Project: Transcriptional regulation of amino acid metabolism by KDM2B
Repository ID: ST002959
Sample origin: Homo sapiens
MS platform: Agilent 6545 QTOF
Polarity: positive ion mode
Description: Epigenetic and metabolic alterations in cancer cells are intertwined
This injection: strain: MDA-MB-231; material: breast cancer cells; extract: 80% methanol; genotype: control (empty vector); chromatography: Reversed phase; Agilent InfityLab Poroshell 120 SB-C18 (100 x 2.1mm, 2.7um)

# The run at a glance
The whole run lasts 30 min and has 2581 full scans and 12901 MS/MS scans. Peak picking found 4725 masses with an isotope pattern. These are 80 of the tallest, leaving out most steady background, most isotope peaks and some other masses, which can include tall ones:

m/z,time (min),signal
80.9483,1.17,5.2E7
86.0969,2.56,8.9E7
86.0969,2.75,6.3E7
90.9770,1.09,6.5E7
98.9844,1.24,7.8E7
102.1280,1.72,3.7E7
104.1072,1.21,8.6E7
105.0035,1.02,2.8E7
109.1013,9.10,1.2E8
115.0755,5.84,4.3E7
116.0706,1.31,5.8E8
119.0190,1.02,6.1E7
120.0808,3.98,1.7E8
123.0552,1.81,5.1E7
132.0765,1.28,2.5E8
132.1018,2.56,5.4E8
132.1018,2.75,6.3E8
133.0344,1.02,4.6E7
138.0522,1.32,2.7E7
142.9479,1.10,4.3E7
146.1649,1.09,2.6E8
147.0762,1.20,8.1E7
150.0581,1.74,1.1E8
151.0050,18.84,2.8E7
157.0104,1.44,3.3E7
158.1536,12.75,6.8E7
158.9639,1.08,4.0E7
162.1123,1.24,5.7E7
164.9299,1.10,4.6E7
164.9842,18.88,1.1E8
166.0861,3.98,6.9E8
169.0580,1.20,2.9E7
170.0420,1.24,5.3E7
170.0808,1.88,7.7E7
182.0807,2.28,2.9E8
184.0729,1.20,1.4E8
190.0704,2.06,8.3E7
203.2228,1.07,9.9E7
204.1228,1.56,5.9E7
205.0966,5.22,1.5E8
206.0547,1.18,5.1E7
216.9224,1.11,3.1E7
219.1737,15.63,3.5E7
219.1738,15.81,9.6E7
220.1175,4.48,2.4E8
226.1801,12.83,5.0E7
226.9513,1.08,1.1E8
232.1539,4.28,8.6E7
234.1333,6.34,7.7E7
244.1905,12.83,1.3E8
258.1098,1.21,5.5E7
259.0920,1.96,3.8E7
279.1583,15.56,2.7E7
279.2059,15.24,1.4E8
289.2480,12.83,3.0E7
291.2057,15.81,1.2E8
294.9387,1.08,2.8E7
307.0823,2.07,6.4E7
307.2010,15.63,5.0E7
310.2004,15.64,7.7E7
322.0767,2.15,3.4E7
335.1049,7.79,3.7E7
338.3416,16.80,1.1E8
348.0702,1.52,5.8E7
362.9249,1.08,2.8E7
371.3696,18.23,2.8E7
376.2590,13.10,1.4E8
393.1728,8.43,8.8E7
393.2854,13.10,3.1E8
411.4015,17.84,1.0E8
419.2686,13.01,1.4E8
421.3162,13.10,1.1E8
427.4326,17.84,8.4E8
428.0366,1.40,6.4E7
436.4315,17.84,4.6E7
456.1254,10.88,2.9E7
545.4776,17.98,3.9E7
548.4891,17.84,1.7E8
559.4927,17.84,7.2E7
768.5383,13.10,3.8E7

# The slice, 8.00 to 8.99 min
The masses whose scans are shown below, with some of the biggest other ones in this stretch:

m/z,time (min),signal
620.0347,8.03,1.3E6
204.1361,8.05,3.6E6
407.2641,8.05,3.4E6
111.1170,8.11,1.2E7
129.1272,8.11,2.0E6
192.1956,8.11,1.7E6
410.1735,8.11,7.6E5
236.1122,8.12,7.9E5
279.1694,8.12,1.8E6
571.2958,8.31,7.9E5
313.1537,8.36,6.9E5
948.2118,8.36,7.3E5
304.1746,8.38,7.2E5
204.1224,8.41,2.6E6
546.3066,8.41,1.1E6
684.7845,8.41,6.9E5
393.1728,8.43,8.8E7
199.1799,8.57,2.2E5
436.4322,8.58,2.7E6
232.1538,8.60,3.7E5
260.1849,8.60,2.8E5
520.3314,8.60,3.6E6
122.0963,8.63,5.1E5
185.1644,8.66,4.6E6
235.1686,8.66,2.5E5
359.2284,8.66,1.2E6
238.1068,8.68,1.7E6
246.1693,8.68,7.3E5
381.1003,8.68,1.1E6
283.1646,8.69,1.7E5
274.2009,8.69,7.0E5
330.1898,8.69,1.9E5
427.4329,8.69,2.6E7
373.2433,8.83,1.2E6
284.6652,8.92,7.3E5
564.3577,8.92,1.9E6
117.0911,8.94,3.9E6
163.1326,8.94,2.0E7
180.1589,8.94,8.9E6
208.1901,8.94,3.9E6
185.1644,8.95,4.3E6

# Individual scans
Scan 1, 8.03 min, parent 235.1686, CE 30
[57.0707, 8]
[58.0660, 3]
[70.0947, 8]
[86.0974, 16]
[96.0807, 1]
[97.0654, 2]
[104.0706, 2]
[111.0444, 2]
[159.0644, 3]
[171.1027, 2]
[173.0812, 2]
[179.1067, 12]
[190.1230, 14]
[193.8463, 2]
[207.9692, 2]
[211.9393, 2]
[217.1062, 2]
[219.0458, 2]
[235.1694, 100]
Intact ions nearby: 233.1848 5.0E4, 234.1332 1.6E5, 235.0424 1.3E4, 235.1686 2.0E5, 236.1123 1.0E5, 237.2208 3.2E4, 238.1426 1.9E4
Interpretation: Mass differences fit C4H8 to 179.1067. Small ions: 111.0444 C6H7O2+, 97.0654 C6H9O+, 86.0974 C5H12N+, 58.0660 C3H8N+, 57.0707 C4H9+. Often a marker: 86.0974 (leucine or isoleucine immonium); isomers are possible. No formula scored well. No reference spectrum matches.

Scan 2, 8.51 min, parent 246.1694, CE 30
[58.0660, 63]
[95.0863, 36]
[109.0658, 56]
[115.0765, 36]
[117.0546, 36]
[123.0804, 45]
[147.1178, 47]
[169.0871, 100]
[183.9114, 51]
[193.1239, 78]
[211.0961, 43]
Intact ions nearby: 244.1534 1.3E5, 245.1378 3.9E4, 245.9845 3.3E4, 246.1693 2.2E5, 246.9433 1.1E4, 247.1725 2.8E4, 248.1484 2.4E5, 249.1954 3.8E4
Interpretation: The ion is C12H24NO4+. Estimated probability 0.98.
Assigned peaks: 95.0863 C7H11+ | 109.0658 C7H9O+ | 115.0765 C6H11O2+ | 117.0546 C5H9O3+ | 123.0804 C8H11O+ | 147.1178 C11H15+ | 169.0871 C9H13O3+ | 193.1239 C12H17O2+ (loss of 2 H2O + NH3)

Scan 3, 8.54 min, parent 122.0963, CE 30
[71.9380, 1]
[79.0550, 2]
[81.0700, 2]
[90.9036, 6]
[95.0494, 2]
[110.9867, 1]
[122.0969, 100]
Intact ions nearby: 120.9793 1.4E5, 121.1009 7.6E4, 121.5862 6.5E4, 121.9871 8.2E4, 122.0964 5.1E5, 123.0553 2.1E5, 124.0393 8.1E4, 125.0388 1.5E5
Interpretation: The ion is C8H12N+.

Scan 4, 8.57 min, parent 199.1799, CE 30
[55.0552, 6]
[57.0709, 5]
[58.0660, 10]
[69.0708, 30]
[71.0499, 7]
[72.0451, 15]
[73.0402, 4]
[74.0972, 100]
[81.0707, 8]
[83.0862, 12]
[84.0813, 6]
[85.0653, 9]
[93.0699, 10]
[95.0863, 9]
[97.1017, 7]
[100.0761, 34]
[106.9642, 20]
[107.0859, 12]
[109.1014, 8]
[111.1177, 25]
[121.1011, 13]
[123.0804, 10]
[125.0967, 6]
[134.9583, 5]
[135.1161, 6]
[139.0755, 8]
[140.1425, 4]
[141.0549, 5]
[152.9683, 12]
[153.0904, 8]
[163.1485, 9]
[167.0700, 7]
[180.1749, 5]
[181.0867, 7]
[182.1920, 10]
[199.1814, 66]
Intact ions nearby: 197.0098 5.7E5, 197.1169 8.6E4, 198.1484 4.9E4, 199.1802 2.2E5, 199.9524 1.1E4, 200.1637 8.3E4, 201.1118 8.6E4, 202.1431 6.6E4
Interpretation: Likely formula C11H22N2O ([M+H]+, ion C11H23N2O+). Estimated probability 0.93. Class: Organic carbonic acids and derivatives.
Ranked candidates for C11H22N2O [M+H]+: 3-cyclohexyl-1,1-diethylurea, CCN(CC)C(=O)NC1CCCCC1, p=0.16 | other, p=0.84
Assigned peaks: 55.0552 C4H7+ | 57.0709 C4H9+ | 58.0660 C3H8N+ | 69.0708 C5H9+ | 71.0499 C4H7O+ | 72.0451 C3H6NO+ | 73.0402 C2H5N2O+ | 74.0972 C4H12N+ | 81.0707 C6H9+ | 83.0862 C6H11+ | 84.0813 C5H10N+ | 85.0653 C5H9O+ | 93.0699 C7H9+ | 95.0863 C7H11+ | 97.1017 C7H13+ | 100.0761 C5H10NO+ (loss of C6H13N) | 107.0859 C8H11+ | 109.1014 C8H13+ (loss of C3H10N2O) | 111.1177 C8H15+ (loss of C3H8N2O) | 121.1011 C9H13+ | 125.0967 C8H13O+ (loss of C3H10N2) | 199.1814 C11H23N2O+ precursor

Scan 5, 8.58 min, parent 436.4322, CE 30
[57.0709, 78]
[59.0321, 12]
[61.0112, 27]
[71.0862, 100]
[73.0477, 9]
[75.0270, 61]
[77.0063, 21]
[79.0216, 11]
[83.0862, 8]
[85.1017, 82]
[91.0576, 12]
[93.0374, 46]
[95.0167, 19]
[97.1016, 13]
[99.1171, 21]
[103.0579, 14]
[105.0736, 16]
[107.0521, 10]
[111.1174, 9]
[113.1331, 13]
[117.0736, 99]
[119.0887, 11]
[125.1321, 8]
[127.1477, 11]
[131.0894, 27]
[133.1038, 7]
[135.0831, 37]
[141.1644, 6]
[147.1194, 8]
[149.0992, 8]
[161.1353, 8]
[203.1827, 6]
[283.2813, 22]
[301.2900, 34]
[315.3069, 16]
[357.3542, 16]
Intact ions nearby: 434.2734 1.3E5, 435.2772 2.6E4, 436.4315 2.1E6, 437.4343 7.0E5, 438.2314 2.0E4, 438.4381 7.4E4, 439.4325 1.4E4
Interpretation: Small ions: 141.1644 C10H21+, 113.1331 C8H17+, 111.1174 C8H15+, 99.1171 C7H15+, 97.1016 C7H13+, 85.1017 C6H13+, 83.0862 C6H11+, 71.0862 C5H11+. No formula scored well. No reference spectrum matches.

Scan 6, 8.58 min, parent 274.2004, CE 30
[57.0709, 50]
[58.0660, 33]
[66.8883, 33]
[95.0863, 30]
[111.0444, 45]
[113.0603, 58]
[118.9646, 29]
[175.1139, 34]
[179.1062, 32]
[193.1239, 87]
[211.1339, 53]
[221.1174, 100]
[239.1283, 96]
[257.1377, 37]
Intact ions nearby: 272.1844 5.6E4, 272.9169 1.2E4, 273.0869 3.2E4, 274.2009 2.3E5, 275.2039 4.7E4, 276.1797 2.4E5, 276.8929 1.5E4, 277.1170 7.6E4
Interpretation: Best ion formula, uncertain: C14H28NO4+.

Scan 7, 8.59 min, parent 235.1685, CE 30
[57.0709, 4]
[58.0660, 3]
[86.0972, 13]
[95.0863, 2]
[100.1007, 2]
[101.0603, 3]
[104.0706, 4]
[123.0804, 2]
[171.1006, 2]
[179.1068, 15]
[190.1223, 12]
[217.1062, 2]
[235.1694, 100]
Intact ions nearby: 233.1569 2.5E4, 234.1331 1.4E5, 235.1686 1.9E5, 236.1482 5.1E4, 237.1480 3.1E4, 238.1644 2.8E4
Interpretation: Mass differences fit C4H8 to 179.1068. Small ions: 101.0603 C5H9O2+, 95.0863 C7H11+, 86.0972 C5H12N+, 58.0660 C3H8N+. Often a marker: 86.0972 (leucine or isoleucine immonium); isomers are possible. No formula scored well. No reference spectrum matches.

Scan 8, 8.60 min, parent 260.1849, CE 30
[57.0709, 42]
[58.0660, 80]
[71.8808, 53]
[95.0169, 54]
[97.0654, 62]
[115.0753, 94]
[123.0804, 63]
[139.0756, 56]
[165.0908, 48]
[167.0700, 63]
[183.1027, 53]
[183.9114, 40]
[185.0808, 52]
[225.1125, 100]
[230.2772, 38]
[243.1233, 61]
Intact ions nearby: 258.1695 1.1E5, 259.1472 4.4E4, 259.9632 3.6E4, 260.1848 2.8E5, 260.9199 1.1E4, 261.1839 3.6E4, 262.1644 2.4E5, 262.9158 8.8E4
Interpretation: Best ion formula, uncertain: C13H26NO4+. This scan alone may not settle the call. Estimated probability 0.82.
Assigned peaks: 57.0709 C4H9+ | 58.0660 C3H8N+ | 97.0654 C6H9O+ | 115.0753 C6H11O2+ | 123.0804 C8H11O+ | 139.0756 C8H11O2+ | 165.0908 C10H13O2+ | 183.1027 C10H15O3+

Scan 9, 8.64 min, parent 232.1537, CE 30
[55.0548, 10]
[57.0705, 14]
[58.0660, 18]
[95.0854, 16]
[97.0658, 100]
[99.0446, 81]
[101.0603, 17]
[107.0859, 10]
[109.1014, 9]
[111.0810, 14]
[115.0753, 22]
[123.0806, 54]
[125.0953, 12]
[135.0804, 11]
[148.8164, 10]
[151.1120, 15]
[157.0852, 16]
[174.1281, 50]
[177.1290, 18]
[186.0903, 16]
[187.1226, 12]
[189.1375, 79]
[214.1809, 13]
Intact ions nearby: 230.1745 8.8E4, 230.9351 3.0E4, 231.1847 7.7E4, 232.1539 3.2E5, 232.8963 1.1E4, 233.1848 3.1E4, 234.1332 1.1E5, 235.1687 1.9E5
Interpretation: The ion is C11H22NO4+. Estimated probability 0.97.
Assigned peaks: 55.0548 C4H7+ | 57.0705 C4H9+ | 95.0854 C7H11+ | 97.0658 C6H9O+ | 99.0446 C5H7O2+ | 101.0603 C5H9O2+ | 107.0859 C8H11+ | 109.1014 C8H13+ | 111.0810 C7H11O+ | 115.0753 C6H11O2+ | 123.0806 C8H11O+ | 135.0804 C9H11O+ | 151.1120 C10H15O+

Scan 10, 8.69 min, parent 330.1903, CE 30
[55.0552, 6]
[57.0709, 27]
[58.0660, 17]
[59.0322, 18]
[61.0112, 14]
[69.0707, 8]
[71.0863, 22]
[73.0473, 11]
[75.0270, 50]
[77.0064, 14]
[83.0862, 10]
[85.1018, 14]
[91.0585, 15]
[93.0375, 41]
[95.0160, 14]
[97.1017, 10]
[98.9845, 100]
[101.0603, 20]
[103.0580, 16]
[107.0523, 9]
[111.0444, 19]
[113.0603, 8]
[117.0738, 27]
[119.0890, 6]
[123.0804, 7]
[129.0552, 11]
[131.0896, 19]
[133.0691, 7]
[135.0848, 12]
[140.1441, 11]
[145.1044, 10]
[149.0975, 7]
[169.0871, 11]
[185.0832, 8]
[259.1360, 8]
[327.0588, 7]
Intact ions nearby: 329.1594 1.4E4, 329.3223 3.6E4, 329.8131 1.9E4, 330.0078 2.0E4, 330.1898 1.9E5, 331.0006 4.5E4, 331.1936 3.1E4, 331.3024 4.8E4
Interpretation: Small ions: 140.1441 C9H18N+, 129.0552 C6H9O3+, 113.0603 C6H9O2+, 111.0444 C6H7O2+, 101.0603 C5H9O2+, 97.1017 C7H13+, 85.1018 C6H13+, 83.0862 C6H11+, 71.0863 C5H11+, 69.0707 C5H9+, 58.0660 C3H8N+. No formula scored well. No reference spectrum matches.

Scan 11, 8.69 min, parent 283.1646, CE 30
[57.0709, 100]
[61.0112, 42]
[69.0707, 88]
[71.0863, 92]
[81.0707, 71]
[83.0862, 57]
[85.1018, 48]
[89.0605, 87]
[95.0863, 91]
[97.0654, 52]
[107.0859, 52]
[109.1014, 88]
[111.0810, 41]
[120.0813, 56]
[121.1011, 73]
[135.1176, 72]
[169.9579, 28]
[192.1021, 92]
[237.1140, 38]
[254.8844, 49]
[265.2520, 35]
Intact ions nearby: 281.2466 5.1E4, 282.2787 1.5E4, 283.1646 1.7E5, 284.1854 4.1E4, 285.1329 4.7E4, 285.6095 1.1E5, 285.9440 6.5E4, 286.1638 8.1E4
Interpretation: Best ion formula, uncertain: C14H23N2O4+. This scan alone may not settle the call. Estimated probability 0.69.
Assigned peaks: 57.0709 C4H9+ | 69.0707 C5H9+ | 71.0863 C5H11+ | 81.0707 C6H9+ | 83.0862 C6H11+ | 85.1018 C6H13+ | 95.0863 C7H11+ | 97.0654 C6H9O+ | 107.0859 C8H11+ | 109.1014 C8H13+ | 111.0810 C7H11O+ | 120.0813 C8H10N+ | 121.1011 C9H13+ | 135.1176 C10H15+ | 192.1021 C11H14NO2+ (loss of C3H9NO2) | 237.1140 C13H17O4+ (loss of CH6N2)

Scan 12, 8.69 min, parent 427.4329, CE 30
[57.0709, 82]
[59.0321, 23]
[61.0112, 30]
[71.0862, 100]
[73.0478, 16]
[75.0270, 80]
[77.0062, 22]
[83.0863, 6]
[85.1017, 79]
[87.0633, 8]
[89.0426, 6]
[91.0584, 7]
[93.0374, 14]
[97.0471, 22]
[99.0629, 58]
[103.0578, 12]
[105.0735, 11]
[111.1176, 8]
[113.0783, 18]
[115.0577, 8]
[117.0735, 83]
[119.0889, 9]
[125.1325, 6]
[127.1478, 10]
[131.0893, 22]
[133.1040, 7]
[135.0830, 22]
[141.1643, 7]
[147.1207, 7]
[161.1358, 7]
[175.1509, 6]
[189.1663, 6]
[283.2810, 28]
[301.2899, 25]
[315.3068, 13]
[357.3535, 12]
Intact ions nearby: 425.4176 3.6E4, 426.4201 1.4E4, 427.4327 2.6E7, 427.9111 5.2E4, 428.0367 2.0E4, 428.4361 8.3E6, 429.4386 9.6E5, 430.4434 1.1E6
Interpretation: Small ions: 141.1643 C10H21+, 125.1325 C9H17+, 111.1176 C8H15+, 85.1017 C6H13+, 83.0863 C6H11+, 71.0862 C5H11+. No formula scored well. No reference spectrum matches.

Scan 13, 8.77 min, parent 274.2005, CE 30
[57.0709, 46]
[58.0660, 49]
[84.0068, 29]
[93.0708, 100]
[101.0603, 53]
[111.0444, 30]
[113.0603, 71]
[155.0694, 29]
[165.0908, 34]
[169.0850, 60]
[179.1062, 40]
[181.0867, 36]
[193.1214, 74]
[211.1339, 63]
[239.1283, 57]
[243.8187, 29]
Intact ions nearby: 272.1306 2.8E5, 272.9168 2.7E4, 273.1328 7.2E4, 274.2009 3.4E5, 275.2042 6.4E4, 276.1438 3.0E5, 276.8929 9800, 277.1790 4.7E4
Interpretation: Best ion formula, uncertain: C14H28NO4+. This scan alone may not settle the call. Estimated probability 0.81.
Assigned peaks: 57.0709 C4H9+ | 58.0660 C3H8N+ | 93.0708 C7H9+ | 101.0603 C5H9O2+ | 111.0444 C6H7O2+ | 113.0603 C6H9O2+ | 211.1339 C12H19O3+

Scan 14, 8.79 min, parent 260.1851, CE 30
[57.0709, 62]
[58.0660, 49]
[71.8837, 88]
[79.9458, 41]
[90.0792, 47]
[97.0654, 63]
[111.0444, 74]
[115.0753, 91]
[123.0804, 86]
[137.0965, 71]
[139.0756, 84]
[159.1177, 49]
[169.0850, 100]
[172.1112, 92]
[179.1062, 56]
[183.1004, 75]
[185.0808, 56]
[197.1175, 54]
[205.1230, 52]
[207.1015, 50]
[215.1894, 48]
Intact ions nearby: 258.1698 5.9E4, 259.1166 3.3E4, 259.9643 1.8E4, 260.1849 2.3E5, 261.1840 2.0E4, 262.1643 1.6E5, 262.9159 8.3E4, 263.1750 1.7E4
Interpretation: Best ion formula, uncertain: C13H26NO4+. Estimated probability 0.67.
Assigned peaks: 57.0709 C4H9+ | 58.0660 C3H8N+ | 97.0654 C6H9O+ | 111.0444 C6H7O2+ | 115.0753 C6H11O2+ | 123.0804 C8H11O+ | 137.0965 C9H13O+ | 139.0756 C8H11O2+ | 159.1177 C12H15+ | 197.1175 C11H17O3+

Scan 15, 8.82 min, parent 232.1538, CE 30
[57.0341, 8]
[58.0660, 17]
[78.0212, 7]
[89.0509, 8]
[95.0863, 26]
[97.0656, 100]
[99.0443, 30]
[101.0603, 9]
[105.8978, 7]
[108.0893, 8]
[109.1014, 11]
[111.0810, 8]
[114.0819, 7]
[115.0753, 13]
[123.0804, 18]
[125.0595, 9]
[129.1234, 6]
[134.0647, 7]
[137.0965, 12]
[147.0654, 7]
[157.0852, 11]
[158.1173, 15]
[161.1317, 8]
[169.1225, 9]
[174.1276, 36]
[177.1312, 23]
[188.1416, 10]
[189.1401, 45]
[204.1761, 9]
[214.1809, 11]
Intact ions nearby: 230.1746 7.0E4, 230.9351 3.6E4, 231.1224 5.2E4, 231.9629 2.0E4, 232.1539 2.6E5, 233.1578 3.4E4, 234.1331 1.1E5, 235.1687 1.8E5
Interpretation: Likely formula C11H18O4 ([M+NH4]+, ion C11H22NO4+). Estimated probability 0.82.
Assigned peaks: 57.0341 C3H5O+ | 95.0863 C7H11+ | 97.0656 C6H9O+ | 99.0443 C5H7O2+ | 101.0603 C5H9O2+ | 109.1014 C8H13+ | 111.0810 C7H11O+ | 115.0753 C6H11O2+ | 123.0804 C8H11O+ | 125.0595 C7H9O2+ | 137.0965 C9H13O+ | 147.0654 C6H11O4+ (loss of C5H11N) | 158.1173 C8H16NO2+ (loss of C3H6O2) | 169.1225 C10H17O2+ (loss of CH5NO2)

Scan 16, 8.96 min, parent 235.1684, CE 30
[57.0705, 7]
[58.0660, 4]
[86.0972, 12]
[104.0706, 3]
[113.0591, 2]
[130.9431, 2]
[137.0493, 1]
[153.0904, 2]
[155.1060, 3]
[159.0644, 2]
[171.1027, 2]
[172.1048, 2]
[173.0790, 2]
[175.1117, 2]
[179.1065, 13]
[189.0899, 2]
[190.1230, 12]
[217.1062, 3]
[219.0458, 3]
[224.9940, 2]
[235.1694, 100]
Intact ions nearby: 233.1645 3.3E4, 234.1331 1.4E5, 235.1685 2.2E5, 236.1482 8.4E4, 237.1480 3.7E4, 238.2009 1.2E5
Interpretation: Mass differences fit C4H8 to 179.1065. Small ions: 86.0972 C5H12N+, 58.0660 C3H8N+, 57.0705 C4H9+. Often a marker: 86.0972 (leucine or isoleucine immonium); isomers are possible. No formula scored well. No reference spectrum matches.

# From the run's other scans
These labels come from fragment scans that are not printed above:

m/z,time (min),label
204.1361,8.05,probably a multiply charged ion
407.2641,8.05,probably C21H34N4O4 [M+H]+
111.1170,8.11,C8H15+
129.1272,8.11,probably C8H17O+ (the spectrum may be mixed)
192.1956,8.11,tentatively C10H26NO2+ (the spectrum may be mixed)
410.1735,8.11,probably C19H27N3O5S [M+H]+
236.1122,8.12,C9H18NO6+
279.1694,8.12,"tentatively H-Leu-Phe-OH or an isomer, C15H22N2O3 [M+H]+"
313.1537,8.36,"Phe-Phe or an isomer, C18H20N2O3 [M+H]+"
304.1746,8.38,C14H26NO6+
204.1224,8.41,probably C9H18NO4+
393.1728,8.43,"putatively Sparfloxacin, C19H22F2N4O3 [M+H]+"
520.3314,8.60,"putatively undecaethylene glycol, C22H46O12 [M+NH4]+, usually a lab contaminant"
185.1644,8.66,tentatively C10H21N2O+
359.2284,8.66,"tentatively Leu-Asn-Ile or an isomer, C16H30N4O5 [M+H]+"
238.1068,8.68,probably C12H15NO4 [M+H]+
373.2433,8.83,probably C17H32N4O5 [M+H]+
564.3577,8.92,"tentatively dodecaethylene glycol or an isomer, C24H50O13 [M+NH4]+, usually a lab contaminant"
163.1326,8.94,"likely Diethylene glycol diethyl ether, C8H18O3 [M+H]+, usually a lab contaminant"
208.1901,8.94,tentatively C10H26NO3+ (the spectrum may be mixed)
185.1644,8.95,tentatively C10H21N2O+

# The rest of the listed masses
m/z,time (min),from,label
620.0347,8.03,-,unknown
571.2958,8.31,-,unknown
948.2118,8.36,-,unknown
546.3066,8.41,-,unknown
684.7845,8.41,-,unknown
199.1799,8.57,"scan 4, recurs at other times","probably C11H22N2O [M+H]+ (perhaps background, or a peak's tail)"
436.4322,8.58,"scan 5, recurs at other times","unknown (perhaps background, or a peak's tail)"
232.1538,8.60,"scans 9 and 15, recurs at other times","probably C11H18O4 [M+NH4]+ (perhaps background, or a peak's tail)"
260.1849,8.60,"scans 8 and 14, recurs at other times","tentatively C13H26NO4+ (perhaps background, or a peak's tail)"
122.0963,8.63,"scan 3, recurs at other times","probably C8H12N+ (perhaps background, or a peak's tail)"
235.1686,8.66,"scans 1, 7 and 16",unknown
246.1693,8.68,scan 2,C12H24NO4+
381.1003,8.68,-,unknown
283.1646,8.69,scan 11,tentatively C14H23N2O4+
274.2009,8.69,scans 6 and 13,tentatively C14H28NO4+
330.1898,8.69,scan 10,unknown
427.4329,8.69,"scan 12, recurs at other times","unknown (perhaps background, or a peak's tail)"
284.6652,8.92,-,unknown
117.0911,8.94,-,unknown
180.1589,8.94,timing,"probably [M+NH4]+ of the molecule that gives 163.1326 (likely Diethylene glycol diethyl ether), usually a lab contaminant"

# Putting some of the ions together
- At 8.94 min, 2 masses probably come from one molecule, likely Diethylene glycol diethyl ether (C8H18O3), usually a lab contaminant: 163.1326 [M+H]+ and 180.1589 [M+NH4]+.